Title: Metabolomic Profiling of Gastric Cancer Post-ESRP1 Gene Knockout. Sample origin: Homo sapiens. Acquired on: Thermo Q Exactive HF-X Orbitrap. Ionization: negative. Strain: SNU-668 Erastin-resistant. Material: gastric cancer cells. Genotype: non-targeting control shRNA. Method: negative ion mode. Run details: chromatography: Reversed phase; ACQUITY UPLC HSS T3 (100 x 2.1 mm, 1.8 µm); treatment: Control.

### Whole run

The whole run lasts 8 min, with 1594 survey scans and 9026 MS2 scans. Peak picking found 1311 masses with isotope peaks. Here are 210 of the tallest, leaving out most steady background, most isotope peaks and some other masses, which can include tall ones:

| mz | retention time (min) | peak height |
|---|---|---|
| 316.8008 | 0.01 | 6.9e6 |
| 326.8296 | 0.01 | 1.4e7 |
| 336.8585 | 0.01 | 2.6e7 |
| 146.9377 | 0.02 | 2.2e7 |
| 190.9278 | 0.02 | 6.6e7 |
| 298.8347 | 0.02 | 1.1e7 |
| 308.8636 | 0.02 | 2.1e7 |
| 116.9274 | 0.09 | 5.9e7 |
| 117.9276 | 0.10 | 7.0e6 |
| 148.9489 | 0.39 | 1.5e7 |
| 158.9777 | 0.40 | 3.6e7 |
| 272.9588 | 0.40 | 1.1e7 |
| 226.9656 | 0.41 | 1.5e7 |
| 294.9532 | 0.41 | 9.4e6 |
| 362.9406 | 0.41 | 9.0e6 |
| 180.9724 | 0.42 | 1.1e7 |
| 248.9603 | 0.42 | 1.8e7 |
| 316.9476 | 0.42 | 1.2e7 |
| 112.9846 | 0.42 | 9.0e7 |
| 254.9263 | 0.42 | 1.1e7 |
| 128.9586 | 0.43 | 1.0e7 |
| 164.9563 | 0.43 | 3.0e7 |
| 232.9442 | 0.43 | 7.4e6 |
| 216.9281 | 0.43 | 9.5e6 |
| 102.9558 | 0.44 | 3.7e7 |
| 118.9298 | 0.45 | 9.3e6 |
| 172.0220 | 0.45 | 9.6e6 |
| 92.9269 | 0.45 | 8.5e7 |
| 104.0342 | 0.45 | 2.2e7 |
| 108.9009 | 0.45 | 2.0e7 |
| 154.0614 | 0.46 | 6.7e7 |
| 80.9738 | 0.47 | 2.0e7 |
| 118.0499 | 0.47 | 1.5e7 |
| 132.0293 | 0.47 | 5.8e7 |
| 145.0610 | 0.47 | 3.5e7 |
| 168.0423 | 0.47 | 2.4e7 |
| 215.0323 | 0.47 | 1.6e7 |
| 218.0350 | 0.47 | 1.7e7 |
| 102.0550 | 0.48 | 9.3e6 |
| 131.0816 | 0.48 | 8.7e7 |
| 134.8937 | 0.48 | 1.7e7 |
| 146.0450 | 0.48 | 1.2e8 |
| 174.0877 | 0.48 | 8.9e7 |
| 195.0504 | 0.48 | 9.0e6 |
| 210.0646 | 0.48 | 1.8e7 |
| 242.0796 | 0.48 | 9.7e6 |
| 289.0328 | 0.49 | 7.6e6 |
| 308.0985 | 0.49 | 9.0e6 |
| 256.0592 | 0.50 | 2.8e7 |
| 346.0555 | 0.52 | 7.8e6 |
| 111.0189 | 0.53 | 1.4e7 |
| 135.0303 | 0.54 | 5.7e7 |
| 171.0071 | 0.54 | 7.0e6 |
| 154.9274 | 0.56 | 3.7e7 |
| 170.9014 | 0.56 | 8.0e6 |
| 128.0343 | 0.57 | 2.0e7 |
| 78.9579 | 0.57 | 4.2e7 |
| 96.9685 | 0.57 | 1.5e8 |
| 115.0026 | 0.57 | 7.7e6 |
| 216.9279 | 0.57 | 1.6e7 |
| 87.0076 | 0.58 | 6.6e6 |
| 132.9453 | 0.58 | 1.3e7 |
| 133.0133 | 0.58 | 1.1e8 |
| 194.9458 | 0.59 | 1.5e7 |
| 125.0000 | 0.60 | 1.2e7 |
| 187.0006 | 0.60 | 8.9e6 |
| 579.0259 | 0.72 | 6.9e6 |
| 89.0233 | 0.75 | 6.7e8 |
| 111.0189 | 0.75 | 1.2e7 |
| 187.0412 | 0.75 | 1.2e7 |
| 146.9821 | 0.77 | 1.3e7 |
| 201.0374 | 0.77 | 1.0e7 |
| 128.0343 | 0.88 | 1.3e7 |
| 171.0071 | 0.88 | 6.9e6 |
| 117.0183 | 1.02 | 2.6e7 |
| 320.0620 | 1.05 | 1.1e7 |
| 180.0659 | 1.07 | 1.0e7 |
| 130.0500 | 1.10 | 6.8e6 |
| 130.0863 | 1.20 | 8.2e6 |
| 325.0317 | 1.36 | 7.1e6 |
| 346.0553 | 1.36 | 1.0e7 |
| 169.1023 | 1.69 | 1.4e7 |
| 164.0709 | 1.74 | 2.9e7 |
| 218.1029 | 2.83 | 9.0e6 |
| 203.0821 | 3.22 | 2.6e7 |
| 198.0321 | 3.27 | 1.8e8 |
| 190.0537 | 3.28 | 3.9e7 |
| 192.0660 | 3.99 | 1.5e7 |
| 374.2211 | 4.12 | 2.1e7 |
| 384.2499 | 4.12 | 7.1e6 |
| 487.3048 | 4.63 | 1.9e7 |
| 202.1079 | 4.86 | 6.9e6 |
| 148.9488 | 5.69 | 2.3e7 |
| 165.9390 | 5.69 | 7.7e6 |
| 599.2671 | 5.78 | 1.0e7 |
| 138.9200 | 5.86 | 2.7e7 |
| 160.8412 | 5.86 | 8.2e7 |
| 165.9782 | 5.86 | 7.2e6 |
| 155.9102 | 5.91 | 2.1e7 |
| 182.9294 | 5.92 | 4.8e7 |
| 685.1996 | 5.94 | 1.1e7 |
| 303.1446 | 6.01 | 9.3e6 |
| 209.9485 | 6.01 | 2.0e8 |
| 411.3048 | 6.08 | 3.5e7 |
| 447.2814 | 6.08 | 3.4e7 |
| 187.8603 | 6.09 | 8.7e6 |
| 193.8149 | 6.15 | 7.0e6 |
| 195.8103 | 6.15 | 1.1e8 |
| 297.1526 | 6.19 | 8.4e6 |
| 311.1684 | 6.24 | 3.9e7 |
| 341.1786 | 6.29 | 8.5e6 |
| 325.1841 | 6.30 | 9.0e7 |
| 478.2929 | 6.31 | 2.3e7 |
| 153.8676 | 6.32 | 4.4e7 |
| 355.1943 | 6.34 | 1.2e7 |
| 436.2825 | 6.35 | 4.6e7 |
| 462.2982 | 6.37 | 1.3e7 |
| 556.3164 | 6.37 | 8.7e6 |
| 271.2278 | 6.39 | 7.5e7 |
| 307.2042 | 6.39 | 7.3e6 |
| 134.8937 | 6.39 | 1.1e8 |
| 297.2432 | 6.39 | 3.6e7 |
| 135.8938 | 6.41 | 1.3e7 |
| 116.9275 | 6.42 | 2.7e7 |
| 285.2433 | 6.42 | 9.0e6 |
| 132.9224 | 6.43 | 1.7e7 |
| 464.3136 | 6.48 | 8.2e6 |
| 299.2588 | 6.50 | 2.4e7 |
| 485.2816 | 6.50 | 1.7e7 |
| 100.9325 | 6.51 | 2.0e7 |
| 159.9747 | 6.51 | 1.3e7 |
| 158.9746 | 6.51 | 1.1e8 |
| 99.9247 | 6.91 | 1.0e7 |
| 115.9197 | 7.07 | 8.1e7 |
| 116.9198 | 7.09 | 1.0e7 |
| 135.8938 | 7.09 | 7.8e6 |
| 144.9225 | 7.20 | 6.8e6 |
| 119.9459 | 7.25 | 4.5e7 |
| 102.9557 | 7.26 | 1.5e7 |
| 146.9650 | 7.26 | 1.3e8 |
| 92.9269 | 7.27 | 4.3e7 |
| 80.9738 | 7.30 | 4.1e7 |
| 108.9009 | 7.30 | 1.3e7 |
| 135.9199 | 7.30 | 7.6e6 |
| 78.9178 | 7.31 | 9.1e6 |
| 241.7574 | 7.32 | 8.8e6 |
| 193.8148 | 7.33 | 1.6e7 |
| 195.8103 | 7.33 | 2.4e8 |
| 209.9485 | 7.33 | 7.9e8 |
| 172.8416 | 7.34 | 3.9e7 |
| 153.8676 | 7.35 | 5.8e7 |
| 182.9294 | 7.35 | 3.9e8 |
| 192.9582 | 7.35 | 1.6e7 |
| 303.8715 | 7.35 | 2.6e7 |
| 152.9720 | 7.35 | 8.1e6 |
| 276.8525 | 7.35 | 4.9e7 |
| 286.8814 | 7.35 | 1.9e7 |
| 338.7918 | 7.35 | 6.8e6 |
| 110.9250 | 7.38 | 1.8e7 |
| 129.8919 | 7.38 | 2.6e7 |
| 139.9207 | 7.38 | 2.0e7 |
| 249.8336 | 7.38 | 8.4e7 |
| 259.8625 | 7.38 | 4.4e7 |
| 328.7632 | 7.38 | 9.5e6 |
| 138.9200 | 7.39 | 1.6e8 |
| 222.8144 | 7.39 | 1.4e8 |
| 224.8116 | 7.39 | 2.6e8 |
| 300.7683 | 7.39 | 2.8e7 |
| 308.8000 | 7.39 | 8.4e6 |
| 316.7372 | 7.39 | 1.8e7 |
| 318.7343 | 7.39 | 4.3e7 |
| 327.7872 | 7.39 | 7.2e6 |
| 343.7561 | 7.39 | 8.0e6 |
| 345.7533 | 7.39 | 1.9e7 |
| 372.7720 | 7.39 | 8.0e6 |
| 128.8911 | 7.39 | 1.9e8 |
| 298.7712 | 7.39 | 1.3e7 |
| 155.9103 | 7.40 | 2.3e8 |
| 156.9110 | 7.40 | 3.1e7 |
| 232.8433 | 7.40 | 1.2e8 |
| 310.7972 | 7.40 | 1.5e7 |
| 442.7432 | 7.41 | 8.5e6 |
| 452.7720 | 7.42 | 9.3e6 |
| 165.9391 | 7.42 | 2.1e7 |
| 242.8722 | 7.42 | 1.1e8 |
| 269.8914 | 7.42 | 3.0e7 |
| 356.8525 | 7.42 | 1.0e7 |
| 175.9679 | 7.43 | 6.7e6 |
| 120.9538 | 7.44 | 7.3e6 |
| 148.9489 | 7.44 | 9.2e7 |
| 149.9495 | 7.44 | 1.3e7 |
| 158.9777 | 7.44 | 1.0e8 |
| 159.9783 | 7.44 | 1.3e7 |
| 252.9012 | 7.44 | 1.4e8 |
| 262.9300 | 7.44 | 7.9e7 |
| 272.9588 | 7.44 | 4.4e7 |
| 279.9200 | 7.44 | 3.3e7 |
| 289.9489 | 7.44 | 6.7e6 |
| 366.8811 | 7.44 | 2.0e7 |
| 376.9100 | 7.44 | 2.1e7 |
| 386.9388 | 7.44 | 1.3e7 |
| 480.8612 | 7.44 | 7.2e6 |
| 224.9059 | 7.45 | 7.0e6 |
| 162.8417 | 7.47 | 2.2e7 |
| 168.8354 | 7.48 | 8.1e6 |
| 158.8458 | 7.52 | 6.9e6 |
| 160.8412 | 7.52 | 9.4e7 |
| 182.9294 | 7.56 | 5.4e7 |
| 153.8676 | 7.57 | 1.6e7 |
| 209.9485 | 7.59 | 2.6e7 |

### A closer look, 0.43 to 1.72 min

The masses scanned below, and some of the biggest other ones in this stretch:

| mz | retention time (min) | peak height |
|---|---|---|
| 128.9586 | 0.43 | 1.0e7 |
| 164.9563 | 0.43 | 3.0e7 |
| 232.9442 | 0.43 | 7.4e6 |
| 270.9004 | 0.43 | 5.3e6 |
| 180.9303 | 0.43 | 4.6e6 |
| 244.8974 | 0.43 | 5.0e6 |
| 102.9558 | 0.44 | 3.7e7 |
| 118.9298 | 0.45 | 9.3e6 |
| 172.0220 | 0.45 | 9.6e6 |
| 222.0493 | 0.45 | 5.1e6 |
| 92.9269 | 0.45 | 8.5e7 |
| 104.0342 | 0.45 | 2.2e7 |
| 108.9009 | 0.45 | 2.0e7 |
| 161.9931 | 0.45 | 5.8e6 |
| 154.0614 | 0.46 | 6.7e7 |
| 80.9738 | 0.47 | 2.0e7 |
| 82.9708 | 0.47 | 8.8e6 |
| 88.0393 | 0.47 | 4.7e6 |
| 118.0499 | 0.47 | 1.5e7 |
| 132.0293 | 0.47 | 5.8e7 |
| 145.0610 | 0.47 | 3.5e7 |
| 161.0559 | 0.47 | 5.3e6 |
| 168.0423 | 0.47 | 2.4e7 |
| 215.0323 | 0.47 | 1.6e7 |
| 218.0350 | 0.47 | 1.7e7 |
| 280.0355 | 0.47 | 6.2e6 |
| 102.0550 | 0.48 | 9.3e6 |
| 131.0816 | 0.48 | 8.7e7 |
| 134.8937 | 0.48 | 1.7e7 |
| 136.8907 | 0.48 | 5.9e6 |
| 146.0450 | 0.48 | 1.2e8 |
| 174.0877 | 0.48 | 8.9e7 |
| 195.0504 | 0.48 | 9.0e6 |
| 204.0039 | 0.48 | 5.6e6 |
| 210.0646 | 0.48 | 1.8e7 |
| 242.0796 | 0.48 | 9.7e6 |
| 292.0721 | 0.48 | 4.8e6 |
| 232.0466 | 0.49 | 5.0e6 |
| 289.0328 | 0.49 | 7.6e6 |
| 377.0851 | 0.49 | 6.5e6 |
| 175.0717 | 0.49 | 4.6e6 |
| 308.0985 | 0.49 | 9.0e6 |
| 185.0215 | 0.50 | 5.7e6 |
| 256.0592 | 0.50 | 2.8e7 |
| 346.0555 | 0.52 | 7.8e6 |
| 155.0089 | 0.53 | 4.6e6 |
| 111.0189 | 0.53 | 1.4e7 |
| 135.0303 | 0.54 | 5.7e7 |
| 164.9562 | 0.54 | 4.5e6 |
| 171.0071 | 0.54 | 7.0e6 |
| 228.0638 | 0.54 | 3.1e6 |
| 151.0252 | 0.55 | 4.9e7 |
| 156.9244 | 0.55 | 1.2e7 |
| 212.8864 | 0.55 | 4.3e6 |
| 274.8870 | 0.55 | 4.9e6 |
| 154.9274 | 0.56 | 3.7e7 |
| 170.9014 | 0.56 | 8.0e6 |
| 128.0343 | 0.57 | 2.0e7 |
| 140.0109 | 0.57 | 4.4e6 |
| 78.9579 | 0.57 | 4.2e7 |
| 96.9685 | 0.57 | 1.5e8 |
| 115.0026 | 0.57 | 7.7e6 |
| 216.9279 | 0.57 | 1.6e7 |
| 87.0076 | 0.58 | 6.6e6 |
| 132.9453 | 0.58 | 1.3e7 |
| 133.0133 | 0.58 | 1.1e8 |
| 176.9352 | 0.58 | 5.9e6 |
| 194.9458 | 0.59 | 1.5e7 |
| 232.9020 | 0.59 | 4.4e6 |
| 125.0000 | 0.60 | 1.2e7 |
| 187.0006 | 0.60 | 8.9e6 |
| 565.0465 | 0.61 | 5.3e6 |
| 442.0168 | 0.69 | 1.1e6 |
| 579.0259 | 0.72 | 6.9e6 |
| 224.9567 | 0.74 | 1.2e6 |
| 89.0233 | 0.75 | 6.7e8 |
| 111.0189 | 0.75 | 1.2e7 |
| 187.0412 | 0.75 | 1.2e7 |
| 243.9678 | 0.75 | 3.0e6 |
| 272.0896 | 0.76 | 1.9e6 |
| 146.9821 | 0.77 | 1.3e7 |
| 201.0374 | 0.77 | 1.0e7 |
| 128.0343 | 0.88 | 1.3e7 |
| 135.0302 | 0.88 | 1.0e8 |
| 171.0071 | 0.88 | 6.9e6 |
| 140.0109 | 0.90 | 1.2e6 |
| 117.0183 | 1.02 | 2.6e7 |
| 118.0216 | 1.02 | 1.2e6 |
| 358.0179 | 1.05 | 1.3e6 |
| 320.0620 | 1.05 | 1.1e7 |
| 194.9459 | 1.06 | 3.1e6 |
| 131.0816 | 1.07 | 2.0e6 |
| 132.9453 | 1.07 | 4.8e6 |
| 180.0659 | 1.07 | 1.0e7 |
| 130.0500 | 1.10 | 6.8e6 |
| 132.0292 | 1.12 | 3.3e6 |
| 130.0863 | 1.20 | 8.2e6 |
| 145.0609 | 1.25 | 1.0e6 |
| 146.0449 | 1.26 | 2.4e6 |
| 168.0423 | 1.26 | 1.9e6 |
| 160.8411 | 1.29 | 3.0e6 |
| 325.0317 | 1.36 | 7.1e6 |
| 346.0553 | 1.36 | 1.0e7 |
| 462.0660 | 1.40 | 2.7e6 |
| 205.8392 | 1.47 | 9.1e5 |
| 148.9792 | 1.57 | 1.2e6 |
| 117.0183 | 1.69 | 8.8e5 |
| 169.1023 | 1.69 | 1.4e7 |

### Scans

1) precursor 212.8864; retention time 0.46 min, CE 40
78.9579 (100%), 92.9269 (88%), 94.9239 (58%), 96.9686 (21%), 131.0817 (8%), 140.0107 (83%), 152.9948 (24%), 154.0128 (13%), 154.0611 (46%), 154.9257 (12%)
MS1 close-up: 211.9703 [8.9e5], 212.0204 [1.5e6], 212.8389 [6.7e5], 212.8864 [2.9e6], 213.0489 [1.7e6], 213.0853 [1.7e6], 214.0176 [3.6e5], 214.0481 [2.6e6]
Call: Reads as inorganic or metal-containing ion. This scan alone may not settle the call. (p = 0.78) The spectrum may be mixed.

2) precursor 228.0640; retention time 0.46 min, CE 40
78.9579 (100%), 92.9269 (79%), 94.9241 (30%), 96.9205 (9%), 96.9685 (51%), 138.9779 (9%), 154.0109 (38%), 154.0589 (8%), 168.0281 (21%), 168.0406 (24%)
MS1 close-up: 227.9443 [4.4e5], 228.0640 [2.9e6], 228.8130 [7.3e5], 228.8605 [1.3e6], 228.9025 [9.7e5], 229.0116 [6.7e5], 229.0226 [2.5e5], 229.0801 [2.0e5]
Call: Ion formula probably C6H15NO6P-. Another ion of the same compound would help confirm this. Much of the strong signal is not assigned to this ion.

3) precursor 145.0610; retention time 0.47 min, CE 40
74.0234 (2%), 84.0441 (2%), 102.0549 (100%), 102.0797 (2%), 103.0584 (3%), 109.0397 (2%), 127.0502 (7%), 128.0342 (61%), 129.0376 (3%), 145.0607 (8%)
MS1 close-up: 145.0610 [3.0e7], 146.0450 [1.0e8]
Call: Losses from the precursor: NH3 to 128.0342, HNCO to 102.0549. [M-H]- of C5H10N2O3; best candidate, uncertain: Glutamine, NC(=O)CCC(N)C(=O)O. (p = 0.64).
Candidates for C5H10N2O3 [M-H]-, with the chance of each:
  Glutamine, NC(=O)CCC(N)C(=O)O, p=64%
  not listed, p=36%

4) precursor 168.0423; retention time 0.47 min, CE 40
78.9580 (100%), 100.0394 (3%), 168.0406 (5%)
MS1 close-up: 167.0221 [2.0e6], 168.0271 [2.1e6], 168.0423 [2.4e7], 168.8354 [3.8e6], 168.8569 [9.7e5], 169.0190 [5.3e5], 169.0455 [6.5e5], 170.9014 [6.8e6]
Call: [M-H]- of C4H12NO4P; best candidate, uncertain: Demanyl phosphate, CN(C)CCOP(=O)(O)O. (p = 0.67).
Candidates for C4H12NO4P [M-H]-, with the chance of each:
  Demanyl phosphate, CN(C)CCOP(=O)(O)O, p=67%
  not listed, p=33%

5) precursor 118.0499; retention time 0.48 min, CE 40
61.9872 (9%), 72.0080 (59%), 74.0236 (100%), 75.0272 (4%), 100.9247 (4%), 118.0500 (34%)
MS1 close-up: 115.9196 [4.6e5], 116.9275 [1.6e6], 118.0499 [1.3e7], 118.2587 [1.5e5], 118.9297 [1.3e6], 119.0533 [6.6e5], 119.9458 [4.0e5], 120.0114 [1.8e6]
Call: Losses from the precursor: C2H6O to 72.0080.

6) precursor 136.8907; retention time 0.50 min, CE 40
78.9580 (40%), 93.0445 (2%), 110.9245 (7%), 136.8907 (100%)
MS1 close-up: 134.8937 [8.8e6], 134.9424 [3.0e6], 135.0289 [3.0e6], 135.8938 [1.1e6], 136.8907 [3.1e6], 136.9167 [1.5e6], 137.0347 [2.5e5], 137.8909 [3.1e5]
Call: Reads as inorganic or metal-containing ion. This scan alone may not settle the call. (p = 0.78)

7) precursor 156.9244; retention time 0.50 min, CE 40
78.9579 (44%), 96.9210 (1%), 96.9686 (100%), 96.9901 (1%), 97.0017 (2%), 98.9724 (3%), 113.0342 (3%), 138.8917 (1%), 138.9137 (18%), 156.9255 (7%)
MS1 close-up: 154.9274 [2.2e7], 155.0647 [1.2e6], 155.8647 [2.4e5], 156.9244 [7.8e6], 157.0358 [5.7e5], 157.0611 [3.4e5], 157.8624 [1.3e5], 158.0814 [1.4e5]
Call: Reads as inorganic or metal-containing ion. (p = 0.80)

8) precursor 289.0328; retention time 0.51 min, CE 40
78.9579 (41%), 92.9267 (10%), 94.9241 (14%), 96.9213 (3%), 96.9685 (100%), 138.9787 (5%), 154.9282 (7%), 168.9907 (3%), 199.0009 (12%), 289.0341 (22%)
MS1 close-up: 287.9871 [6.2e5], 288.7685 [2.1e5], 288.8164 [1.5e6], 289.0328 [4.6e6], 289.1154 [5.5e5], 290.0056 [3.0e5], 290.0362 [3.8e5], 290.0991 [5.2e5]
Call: Ion formula probably C7H14O10P-. This spectrum alone may not be enough to confirm it. (p = 0.72).
Candidates for C7H15O10P [M-H]-, with the chance of each:
  O=CC(O)C(O)C(O)C(O)C(O)COP(=O)(O)O, p=7%
  O=P(O)(O)OCC1OC(O)(CO)C(O)C(O)C1O, p=4%
  not listed, p=89%

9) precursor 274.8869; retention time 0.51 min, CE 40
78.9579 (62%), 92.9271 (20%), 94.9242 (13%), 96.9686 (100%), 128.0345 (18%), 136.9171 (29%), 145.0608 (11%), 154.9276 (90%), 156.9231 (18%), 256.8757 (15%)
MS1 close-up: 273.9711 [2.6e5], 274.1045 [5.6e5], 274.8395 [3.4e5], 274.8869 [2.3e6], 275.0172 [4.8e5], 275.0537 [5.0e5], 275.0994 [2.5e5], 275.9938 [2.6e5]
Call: Reads as inorganic or metal-containing ion. (p = 0.80)

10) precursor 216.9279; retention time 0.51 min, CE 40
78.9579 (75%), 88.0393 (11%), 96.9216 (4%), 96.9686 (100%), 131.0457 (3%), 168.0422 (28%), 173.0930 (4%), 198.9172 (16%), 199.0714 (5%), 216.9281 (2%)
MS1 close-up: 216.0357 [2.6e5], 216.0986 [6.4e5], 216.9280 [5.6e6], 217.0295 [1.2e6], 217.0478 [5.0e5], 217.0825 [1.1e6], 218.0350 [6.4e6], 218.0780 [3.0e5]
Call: Losses from the precursor: H2O to 198.9172.

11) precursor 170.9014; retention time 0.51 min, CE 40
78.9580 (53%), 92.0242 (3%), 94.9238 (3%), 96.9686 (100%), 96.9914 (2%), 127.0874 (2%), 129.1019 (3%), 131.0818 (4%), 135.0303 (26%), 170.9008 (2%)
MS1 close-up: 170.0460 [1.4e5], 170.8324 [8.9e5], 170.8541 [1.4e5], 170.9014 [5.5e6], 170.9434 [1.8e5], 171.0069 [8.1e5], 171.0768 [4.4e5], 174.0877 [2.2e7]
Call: Reads as inorganic or metal-containing ion. (p = 0.80)

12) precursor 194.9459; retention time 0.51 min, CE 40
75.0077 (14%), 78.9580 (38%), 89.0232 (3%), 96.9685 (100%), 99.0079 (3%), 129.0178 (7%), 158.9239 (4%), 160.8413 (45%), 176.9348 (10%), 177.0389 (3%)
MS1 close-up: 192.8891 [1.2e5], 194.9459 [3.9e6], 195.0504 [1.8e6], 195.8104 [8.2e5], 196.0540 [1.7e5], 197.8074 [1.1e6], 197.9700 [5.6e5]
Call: Losses from the precursor: H2O to 176.9348, H3PO4 to 96.9685. Probably not a sample metabolite as such: salt cluster ion, C2H5O6PK-. (p = 0.97)

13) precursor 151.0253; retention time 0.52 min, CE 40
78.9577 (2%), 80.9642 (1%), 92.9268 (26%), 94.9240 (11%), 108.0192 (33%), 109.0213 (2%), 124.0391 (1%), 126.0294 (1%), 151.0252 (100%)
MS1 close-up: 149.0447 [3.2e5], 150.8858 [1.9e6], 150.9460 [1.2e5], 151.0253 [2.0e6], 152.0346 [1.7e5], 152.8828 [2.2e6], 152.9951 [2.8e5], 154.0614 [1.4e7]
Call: Losses from the precursor: HNCO to 108.0192. The ion is C5H3N4O2-. The spectrum may be mixed.

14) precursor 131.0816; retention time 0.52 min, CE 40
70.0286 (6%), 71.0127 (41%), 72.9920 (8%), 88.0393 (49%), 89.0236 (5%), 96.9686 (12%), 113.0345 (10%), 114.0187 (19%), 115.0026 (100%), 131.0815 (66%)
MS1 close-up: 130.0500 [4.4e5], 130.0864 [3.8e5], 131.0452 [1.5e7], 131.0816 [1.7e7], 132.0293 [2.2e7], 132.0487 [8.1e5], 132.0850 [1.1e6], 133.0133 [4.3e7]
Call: Ion C5H11N2O2-, likely [M-H]- of C5H12N2O2; structure open.

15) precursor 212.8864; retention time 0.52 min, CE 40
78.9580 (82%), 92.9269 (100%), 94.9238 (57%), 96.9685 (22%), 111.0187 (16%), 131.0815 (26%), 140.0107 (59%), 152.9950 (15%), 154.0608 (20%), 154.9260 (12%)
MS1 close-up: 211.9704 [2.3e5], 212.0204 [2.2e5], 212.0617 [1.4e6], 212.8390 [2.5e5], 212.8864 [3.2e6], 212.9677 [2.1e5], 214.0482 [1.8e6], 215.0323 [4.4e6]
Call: Reads as inorganic or metal-containing ion. This scan alone may not settle the call. (p = 0.78)

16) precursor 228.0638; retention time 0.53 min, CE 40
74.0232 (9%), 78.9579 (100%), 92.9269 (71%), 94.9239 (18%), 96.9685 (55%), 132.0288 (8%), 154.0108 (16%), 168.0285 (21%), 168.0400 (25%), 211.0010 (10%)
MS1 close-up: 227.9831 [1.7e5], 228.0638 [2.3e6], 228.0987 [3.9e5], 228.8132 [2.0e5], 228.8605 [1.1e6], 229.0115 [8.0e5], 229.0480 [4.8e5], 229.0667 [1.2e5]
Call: Ion formula probably C6H15NO6P-. Another ion of the same compound would help confirm this.

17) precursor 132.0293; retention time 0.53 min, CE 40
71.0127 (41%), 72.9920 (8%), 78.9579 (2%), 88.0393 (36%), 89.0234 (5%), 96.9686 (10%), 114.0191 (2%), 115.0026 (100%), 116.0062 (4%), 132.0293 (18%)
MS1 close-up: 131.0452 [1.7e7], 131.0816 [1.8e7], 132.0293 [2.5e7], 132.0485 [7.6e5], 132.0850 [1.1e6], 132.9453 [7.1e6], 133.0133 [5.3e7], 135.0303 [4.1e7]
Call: Losses from the precursor: NH3 to 115.0026, CO2 to 88.0393. Tentatively Aspartic acid, NC(CC(=O)O)C(=O)O or a related isomer (C4H7NO4, [M-H]-). (p = 0.59).
Candidates for C4H7NO4 [M-H]-, with the chance of each:
  Aspartic acid, NC(CC(=O)O)C(=O)O, p=48%
  4-amino-2-hydroxy-4-oxobutanoic acid, NC(=O)CC(O)C(=O)O, p=9%
  not listed, p=43%

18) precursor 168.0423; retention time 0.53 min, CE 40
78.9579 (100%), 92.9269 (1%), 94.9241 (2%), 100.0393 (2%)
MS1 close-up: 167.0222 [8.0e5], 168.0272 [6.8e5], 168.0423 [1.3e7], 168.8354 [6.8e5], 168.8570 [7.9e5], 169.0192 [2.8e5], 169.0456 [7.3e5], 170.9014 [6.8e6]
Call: [M-H]- of C4H12NO4P; best candidate, uncertain: Demanyl phosphate, CN(C)CCOP(=O)(O)O. (p = 0.67).
Candidates for C4H12NO4P [M-H]-, with the chance of each:
  Demanyl phosphate, CN(C)CCOP(=O)(O)O, p=67%
  not listed, p=33%

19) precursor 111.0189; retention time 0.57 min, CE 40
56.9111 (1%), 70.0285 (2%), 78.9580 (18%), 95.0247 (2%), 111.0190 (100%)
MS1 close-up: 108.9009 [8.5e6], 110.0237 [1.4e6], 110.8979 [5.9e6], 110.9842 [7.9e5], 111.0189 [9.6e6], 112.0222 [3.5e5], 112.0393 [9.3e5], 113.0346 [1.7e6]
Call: Reads as inorganic or metal-containing ion. (p = 0.65)

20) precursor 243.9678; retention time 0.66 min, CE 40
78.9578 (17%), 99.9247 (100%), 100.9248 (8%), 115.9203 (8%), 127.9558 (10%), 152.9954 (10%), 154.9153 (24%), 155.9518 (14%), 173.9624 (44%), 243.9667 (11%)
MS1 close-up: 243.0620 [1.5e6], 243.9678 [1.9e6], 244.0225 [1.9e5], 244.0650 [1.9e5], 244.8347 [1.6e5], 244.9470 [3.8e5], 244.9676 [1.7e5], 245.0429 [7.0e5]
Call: Reads as inorganic or metal-containing ion. (p = 0.80)

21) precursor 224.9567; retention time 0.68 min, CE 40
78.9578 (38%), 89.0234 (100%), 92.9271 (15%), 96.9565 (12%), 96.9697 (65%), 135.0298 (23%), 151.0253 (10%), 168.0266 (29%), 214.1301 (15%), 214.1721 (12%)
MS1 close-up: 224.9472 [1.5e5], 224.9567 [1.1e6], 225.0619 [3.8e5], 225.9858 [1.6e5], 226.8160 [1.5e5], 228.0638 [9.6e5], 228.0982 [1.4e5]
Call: Unassigned.

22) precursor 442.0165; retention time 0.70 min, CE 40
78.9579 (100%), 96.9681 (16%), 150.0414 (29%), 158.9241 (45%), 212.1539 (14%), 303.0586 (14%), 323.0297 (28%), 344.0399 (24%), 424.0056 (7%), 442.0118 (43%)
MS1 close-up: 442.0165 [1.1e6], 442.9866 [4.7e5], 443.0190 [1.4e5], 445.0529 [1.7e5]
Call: Likely Guanosine diphosphate, Nc1nc(=O)c2ncn(C3OC(COP(=O)(O)OP(=O)(O)O)C(O)C3O)c2[nH]1 (C10H15N5O11P2, [M-H]-). (p = 0.80).
Candidates for C10H15N5O11P2 [M-H]-, with the chance of each:
  Guanosine diphosphate, Nc1nc(=O)c2ncn(C3OC(COP(=O)(O)OP(=O)(O)O)C(O)C3O)c2[nH]1, p=80%
  not listed, p=20%

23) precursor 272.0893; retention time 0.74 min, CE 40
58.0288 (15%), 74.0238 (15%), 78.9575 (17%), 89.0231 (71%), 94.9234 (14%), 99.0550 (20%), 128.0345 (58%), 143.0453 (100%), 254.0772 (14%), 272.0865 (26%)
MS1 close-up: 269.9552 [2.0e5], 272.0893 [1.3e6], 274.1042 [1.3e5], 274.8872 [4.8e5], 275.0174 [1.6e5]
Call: Losses from the precursor: H2O to 254.0772, C5H7NO3 to 143.0453.

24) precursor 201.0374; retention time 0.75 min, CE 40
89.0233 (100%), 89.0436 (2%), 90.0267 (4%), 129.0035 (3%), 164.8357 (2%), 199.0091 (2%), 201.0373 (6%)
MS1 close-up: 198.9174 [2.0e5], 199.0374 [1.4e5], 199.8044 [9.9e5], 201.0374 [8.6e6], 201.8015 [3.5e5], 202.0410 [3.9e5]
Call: Ion formula probably C6H10NaO6-. Another ion of the same compound would help confirm this. (p = 0.85)

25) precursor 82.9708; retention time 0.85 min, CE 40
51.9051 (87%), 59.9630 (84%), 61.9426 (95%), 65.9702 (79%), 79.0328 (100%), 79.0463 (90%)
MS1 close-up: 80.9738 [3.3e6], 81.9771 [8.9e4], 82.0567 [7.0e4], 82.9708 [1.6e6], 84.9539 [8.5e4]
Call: Reads as inorganic or metal-containing ion. (p = 0.65)

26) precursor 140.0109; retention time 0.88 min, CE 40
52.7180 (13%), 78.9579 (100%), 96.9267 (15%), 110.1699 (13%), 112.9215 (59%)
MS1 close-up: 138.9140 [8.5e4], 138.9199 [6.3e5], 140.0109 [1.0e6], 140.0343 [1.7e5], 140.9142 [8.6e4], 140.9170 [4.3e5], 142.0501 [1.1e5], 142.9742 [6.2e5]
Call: Ion C2H7NO4P-, likely [M-H]- of C2H8NO4P; structure open. Much of the strong signal is not assigned to this ion.

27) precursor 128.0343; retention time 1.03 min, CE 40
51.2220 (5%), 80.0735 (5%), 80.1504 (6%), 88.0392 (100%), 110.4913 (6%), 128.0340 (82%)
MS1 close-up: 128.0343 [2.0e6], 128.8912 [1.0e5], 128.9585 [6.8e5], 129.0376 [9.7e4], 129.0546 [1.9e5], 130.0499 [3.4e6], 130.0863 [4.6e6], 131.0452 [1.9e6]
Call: Ion formula probably C5H6NO3-. (p = 0.90)

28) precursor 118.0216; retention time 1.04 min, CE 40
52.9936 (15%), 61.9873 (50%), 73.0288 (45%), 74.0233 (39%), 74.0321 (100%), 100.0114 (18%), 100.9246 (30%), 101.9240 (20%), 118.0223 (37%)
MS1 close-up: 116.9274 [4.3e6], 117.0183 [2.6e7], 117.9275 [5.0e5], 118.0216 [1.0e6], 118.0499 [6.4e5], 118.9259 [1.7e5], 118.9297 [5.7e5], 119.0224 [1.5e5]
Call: Losses from the precursor: CO2 to 74.0321. The spectrum may be mixed.

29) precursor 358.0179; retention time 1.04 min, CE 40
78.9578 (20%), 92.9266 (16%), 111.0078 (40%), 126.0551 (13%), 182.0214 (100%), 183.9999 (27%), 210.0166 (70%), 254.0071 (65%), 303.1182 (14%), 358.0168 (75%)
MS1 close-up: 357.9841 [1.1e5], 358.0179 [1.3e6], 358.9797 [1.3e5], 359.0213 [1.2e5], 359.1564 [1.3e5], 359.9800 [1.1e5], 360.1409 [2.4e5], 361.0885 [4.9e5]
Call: Not annotated.

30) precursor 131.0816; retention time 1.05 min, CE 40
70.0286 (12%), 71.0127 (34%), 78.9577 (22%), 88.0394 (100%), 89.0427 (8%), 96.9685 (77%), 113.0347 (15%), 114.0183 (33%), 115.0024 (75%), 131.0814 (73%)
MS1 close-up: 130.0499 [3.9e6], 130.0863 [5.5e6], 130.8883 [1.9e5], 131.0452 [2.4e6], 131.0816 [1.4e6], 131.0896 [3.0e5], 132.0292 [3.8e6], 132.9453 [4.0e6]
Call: Assigned product ions: 88.0394 C3H6NO2-, 71.0127 C3H3O2-. Ion C5H11N2O2-, likely [M-H]- of C5H12N2O2; structure open. The spectrum may be mixed.

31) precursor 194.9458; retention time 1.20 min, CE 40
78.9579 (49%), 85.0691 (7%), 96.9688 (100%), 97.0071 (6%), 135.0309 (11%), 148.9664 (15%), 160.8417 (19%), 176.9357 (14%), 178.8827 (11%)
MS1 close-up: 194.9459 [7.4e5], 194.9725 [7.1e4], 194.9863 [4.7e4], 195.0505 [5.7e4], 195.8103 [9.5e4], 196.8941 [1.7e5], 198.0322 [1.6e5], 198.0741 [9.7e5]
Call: Reads as inorganic or metal-containing ion. (p = 0.80)

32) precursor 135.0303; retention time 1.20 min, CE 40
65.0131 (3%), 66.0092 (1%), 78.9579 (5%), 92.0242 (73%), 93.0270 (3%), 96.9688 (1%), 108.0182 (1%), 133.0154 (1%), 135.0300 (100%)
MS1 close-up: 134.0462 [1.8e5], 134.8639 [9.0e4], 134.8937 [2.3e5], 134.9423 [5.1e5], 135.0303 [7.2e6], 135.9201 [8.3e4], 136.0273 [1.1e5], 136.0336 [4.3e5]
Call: Ion formula probably C4H7O5-. Another ion of the same compound would help confirm this.

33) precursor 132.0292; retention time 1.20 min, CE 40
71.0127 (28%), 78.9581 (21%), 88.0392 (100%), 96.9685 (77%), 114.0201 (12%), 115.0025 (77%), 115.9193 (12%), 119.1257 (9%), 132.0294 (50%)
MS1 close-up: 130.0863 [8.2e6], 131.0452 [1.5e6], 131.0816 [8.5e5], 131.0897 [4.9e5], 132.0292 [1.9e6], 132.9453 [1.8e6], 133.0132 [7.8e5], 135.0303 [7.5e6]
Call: Losses from the precursor: NH3 to 115.0025, CO2 to 88.0392. [M-H]- of C4H7NO4; best candidate, uncertain: Aspartic acid, NC(CC(=O)O)C(=O)O. (p = 0.66). Class: Carboxylic acids and derivatives.
Candidates for C4H7NO4 [M-H]-, with the chance of each:
  Aspartic acid, NC(CC(=O)O)C(=O)O, p=66%
  not listed, p=34%

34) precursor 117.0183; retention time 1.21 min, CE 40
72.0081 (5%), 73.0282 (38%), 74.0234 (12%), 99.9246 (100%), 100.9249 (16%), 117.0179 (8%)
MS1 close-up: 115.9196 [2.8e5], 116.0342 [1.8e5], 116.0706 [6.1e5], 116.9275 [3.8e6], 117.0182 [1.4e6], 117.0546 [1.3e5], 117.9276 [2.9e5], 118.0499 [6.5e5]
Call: Losses from the precursor: CO2 to 73.0282. The spectrum may be mixed.

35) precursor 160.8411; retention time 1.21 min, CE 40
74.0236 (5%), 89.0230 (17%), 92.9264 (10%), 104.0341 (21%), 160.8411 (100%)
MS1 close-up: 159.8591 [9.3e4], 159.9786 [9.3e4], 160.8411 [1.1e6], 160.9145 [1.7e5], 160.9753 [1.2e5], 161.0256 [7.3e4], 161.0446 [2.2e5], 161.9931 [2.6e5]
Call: Reads as inorganic or metal-containing ion. This scan alone may not settle the call. (p = 0.76)

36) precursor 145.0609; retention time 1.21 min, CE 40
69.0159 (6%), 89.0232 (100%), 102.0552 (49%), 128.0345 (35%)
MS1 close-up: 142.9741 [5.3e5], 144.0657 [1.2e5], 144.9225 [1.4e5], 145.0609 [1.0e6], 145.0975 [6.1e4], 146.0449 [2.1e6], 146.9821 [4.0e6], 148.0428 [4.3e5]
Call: Losses from the precursor: NH3 to 128.0345, HNCO to 102.0552. Ion C5H9N2O3-, likely [M-H]- of C5H10N2O3; structure open. (p = 0.87)

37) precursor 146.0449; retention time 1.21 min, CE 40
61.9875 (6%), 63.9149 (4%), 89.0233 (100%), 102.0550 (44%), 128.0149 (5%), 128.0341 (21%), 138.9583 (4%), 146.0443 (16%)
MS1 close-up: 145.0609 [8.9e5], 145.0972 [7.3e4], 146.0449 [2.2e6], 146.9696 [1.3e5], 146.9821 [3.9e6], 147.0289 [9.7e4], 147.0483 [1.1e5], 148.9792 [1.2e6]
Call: Losses from the precursor: H2O to 128.0341, CO2 to 102.0550. Ion C5H8NO4-, likely [M-H]- of C5H9NO4; structure open. (p = 0.90).
Candidates for C5H9NO4 [M-H]-, with the chance of each:
  glutamic acid, NC(CCC(=O)O)C(=O)O, p=39%
  not listed, p=61%

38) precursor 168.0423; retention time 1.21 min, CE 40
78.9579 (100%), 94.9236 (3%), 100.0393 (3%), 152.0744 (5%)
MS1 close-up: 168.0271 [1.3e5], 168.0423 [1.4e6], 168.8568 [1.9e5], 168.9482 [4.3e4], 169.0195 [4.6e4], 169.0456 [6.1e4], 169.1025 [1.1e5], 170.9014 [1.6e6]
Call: Ion C4H11NO4P-, likely [M-H]- of C4H12NO4P; structure open. (p = 0.72).
Candidates for C4H12NO4P [M-H]-, with the chance of each:
  Demanyl phosphate, CN(C)CCOP(=O)(O)O, p=25%
  (2-amino-2-methylpropyl) dihydrogen phosphate, CC(C)(N)COP(=O)(O)O, p=6%
  not listed, p=69%

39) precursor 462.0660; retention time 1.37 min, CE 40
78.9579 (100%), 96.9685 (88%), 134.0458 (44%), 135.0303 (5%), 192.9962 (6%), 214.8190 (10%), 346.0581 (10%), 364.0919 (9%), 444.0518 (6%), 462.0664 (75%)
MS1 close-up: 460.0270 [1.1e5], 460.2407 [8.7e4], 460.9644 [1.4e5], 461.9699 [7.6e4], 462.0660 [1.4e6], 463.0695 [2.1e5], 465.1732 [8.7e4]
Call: Unknown.

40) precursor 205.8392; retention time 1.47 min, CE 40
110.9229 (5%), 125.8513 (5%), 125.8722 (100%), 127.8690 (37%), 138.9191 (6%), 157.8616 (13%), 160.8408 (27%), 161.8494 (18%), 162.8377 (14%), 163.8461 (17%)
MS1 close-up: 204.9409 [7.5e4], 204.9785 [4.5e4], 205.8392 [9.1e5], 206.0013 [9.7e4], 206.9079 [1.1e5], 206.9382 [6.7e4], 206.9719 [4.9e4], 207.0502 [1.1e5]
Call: Reads as inorganic or metal-containing ion. (p = 0.80)

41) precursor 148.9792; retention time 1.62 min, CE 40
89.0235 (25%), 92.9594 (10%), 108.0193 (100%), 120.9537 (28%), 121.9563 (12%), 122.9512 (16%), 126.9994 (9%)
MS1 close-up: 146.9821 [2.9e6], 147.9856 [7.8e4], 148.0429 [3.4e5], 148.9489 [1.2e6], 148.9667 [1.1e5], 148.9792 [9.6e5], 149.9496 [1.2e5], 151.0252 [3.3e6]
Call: No annotation. The spectrum may be mixed.

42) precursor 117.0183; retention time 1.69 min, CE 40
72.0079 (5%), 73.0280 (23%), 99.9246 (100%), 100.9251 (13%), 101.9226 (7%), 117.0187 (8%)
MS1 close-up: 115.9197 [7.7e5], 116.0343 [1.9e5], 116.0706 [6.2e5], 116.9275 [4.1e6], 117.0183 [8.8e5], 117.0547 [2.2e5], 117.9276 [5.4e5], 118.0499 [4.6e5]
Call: Reads as inorganic or metal-containing ion. (p = 0.80) The spectrum may be mixed.

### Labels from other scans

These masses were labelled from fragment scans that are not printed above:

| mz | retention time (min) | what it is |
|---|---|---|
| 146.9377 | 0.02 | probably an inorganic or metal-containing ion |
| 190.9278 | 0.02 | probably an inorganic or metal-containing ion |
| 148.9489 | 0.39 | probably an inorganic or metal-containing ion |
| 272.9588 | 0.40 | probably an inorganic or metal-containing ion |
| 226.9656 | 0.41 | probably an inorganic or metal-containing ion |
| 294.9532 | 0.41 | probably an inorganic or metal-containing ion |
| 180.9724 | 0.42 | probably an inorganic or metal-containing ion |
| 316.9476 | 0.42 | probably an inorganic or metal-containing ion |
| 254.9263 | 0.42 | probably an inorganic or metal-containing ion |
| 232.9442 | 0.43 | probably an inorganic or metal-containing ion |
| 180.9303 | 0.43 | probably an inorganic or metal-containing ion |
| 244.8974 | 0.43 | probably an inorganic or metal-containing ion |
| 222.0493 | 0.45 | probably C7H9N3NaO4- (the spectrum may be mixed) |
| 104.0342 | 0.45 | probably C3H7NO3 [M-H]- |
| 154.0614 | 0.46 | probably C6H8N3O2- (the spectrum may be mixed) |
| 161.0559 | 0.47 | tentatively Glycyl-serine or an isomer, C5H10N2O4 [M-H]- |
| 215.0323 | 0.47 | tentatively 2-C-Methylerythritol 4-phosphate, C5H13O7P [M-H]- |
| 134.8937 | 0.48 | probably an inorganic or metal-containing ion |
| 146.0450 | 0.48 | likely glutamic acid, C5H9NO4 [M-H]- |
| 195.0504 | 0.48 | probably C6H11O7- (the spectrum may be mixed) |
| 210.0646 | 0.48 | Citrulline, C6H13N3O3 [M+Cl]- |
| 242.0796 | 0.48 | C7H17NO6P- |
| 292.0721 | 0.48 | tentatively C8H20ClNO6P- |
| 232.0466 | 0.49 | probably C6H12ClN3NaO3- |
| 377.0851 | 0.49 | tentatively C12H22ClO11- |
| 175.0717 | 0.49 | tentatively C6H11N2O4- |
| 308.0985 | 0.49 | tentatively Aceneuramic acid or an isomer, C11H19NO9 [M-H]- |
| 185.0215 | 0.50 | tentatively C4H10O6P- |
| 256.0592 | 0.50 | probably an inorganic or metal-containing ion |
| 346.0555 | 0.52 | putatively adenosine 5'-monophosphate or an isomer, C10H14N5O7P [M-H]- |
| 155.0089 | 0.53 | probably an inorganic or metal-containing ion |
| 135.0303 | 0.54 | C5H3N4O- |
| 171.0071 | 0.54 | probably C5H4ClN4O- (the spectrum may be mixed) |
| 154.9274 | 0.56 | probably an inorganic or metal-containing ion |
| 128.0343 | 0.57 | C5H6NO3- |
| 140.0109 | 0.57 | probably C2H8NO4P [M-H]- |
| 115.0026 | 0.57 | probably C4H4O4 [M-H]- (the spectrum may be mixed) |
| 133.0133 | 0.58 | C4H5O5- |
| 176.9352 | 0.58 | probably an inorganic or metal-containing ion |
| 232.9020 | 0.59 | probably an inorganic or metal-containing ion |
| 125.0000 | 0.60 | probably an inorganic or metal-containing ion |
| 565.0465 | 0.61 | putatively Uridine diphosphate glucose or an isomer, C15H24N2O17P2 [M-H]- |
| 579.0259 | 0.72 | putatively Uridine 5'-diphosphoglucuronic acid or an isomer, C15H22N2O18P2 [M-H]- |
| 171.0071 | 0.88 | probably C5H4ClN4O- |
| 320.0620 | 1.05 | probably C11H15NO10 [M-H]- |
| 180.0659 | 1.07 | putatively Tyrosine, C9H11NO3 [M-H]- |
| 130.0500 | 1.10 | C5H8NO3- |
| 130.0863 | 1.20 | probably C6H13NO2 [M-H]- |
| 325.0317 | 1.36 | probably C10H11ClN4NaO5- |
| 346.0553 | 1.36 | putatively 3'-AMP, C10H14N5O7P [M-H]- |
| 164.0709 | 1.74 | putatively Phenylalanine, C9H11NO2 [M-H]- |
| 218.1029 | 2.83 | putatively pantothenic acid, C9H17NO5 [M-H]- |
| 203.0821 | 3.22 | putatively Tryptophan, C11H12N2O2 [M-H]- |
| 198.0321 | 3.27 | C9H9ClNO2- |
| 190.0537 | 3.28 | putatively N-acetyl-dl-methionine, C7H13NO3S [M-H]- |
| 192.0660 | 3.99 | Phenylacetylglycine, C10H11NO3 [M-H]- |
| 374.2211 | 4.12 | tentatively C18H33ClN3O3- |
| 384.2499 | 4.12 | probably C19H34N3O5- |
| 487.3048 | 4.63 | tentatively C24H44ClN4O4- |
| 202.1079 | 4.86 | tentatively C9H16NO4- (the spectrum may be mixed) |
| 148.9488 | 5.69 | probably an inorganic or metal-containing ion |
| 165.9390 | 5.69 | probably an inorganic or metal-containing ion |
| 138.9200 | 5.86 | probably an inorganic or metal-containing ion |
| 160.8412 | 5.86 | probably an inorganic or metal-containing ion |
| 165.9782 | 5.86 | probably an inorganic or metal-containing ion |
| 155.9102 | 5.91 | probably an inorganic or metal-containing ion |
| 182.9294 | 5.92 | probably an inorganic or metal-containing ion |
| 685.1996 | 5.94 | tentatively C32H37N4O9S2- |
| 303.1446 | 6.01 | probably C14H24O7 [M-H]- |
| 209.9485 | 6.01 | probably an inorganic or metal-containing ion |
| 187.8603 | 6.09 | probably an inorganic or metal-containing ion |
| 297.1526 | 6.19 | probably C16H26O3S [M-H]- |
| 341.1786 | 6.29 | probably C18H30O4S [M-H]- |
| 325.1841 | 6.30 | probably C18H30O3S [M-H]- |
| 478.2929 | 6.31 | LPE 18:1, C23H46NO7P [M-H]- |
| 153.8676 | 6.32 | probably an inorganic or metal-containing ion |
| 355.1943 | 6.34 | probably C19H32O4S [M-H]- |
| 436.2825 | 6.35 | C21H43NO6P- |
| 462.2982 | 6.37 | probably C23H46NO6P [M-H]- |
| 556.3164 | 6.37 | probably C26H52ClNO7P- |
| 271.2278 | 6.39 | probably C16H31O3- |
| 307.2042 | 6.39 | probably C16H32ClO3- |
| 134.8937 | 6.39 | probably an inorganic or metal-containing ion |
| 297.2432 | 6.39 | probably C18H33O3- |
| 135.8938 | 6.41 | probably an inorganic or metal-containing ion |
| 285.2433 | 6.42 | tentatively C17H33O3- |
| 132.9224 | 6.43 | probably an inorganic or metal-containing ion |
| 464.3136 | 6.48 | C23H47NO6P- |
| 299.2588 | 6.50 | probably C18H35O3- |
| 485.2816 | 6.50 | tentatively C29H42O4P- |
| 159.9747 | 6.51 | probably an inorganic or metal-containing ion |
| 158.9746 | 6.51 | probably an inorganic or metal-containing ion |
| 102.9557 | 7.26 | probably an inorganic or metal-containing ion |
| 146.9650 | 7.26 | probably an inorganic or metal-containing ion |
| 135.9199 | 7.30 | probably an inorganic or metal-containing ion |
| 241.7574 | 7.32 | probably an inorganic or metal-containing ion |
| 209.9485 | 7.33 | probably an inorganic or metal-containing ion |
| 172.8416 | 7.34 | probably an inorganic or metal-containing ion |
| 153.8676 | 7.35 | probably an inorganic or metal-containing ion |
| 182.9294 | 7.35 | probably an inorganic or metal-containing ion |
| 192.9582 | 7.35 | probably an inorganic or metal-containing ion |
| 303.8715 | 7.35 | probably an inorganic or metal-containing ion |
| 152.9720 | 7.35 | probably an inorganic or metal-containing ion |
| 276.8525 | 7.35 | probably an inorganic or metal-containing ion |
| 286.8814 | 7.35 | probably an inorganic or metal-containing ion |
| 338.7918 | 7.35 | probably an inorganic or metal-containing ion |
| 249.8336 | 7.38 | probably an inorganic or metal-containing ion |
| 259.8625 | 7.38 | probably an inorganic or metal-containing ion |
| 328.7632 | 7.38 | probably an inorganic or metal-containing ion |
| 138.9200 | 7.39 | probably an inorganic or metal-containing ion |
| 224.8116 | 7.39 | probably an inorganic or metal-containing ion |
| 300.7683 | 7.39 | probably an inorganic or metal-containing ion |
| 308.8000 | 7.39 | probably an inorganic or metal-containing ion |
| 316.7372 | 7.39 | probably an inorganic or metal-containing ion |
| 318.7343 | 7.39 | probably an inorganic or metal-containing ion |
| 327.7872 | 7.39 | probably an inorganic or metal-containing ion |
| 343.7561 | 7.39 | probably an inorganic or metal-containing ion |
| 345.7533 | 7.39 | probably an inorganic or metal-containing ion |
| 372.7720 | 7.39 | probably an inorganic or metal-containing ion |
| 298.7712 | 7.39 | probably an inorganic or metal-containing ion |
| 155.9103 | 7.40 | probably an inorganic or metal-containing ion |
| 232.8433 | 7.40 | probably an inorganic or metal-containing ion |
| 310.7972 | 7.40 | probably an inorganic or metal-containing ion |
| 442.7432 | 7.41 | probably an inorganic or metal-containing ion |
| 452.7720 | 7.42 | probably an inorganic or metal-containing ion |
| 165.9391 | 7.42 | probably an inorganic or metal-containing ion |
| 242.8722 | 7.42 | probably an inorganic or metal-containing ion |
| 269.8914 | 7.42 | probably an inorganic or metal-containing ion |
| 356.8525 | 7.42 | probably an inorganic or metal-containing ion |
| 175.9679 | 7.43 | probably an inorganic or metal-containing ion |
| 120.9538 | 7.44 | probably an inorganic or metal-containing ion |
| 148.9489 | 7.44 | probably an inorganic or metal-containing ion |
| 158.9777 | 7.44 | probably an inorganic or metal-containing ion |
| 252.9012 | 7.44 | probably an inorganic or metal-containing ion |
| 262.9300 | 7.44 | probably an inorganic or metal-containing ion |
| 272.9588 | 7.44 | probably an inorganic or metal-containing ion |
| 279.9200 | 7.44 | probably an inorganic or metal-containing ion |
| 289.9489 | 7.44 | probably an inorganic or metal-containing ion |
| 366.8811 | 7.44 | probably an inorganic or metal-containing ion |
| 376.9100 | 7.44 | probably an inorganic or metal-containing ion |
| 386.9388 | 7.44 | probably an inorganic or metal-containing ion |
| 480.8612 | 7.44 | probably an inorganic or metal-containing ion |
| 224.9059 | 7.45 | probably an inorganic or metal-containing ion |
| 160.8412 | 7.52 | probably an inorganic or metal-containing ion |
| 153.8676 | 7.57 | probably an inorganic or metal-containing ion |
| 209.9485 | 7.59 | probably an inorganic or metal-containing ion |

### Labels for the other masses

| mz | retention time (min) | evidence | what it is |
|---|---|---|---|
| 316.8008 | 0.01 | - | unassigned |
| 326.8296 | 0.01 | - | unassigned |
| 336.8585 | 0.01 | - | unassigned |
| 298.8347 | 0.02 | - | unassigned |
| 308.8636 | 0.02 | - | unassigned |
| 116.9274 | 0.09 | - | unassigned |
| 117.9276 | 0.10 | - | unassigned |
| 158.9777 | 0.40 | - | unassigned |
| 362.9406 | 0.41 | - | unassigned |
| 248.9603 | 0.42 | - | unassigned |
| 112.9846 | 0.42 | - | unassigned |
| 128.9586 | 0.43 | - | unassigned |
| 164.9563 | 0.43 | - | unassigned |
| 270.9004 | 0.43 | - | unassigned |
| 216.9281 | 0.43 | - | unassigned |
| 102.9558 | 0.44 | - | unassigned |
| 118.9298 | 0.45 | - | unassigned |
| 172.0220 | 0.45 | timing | probably [M-H+HCOONa]- of the molecule that gives 104.0342 (C3H7NO3) |
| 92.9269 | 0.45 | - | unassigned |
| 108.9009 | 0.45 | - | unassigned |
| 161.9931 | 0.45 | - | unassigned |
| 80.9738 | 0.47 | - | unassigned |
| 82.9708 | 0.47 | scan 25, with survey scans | probably an isotope peak of 80.9738 |
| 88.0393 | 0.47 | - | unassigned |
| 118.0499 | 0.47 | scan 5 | unassigned |
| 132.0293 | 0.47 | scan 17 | tentatively Aspartic acid or an isomer, C4H7NO4 [M-H]- |
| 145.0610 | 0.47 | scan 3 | tentatively Glutamine, C5H10N2O3 [M-H]- |
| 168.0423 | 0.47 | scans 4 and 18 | tentatively Demanyl phosphate, C4H12NO4P [M-H]- |
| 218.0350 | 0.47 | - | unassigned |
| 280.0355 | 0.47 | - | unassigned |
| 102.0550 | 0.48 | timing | probably an in-source fragment of the molecule that gives 145.0610 (tentatively Glutamine) |
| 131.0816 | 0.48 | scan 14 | probably C5H12N2O2 [M-H]- |
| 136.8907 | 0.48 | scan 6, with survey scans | probably an isotope peak of 134.8937 |
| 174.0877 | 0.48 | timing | probably [M-H]- of the molecule that gives 210.0646 (Citrulline) |
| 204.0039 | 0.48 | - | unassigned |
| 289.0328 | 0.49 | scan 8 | tentatively C7H14O10P- |
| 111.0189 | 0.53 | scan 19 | probably an inorganic or metal-containing ion |
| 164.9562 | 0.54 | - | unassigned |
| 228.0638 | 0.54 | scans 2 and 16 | tentatively C6H15NO6P- (the spectrum may be mixed) |
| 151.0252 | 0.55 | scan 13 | probably C5H3N4O2- (the spectrum may be mixed) |
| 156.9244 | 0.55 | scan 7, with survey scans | probably an isotope peak of 154.9274 |
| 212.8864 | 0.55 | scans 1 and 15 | probably an inorganic or metal-containing ion |
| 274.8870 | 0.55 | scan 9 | probably an inorganic or metal-containing ion |
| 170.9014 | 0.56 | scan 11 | probably an inorganic or metal-containing ion |
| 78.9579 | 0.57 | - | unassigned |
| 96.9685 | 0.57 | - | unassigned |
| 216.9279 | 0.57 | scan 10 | unassigned |
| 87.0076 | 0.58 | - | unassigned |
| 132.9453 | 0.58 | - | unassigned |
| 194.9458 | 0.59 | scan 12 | probably a salt cluster ion |
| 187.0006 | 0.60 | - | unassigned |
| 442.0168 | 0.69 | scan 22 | likely Guanosine diphosphate, C10H15N5O11P2 [M-H]- |
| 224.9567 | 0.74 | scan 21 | unassigned |
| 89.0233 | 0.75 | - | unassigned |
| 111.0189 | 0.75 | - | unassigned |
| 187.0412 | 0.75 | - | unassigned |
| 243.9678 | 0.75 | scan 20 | probably an inorganic or metal-containing ion |
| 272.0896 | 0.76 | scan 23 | unassigned |
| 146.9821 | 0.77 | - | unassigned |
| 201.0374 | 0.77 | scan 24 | tentatively C6H10NaO6- |
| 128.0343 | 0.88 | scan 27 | tentatively C5H6NO3- |
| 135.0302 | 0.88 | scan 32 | tentatively C4H7O5- |
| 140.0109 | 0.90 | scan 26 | probably C2H8NO4P [M-H]- (the spectrum may be mixed) |
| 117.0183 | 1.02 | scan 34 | unassigned |
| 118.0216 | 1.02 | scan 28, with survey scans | probably an isotope peak of 117.0183 |
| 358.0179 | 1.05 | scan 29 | unassigned |
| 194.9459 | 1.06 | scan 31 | probably an inorganic or metal-containing ion |
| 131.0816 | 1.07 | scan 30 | probably C5H12N2O2 [M-H]- (the spectrum may be mixed) |
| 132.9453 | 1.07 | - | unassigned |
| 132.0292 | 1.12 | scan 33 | tentatively Aspartic acid, C4H7NO4 [M-H]- |
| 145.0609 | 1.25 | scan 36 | probably C5H10N2O3 [M-H]- |
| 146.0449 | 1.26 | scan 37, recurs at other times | probably C5H9NO4 [M-H]- (perhaps background, or a peak's tail) |
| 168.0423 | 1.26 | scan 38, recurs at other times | probably C4H12NO4P [M-H]- (perhaps background, or a peak's tail) |
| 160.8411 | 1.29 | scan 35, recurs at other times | probably an inorganic or metal-containing ion (perhaps background, or a peak's tail) |
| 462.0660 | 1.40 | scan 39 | unassigned |
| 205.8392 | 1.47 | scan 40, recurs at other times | probably an inorganic or metal-containing ion (perhaps background, or a peak's tail) |
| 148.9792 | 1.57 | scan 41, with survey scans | probably an isotope peak of 146.9821 |
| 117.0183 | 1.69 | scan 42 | probably an inorganic or metal-containing ion |
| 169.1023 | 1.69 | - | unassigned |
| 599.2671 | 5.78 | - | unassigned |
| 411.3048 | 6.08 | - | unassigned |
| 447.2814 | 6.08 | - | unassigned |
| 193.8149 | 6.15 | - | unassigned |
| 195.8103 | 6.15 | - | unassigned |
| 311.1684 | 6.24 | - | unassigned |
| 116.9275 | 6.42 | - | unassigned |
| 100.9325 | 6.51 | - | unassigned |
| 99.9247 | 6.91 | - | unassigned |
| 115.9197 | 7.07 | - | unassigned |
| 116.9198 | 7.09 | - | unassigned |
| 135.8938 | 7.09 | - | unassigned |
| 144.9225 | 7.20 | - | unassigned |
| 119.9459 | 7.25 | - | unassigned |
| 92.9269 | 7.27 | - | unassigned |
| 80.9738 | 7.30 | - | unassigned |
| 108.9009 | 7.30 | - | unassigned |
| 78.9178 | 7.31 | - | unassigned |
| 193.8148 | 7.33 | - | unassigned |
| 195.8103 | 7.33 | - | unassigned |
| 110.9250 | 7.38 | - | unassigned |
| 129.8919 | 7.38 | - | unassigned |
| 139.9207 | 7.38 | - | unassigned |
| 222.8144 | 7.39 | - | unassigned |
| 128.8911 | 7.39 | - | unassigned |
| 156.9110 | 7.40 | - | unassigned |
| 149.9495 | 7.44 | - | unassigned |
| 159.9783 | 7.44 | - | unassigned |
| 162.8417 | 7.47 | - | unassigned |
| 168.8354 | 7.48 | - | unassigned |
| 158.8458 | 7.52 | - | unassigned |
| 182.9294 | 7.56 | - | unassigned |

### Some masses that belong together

- At 0.45 min, 2 masses probably come from one molecule, C3H7NO3: 104.0342 [M-H]- and 172.0220 [M-H+HCOONa]-.
- At 0.47 min, 2 masses probably come from one molecule, tentatively Glutamine (C5H10N2O3): 145.0610 [M-H]- and 102.0550 fragment.
- At 0.48 min, 2 masses probably come from one molecule, Citrulline (C6H13N3O3): 210.0646 [M+Cl]- and 174.0877 [M-H]-.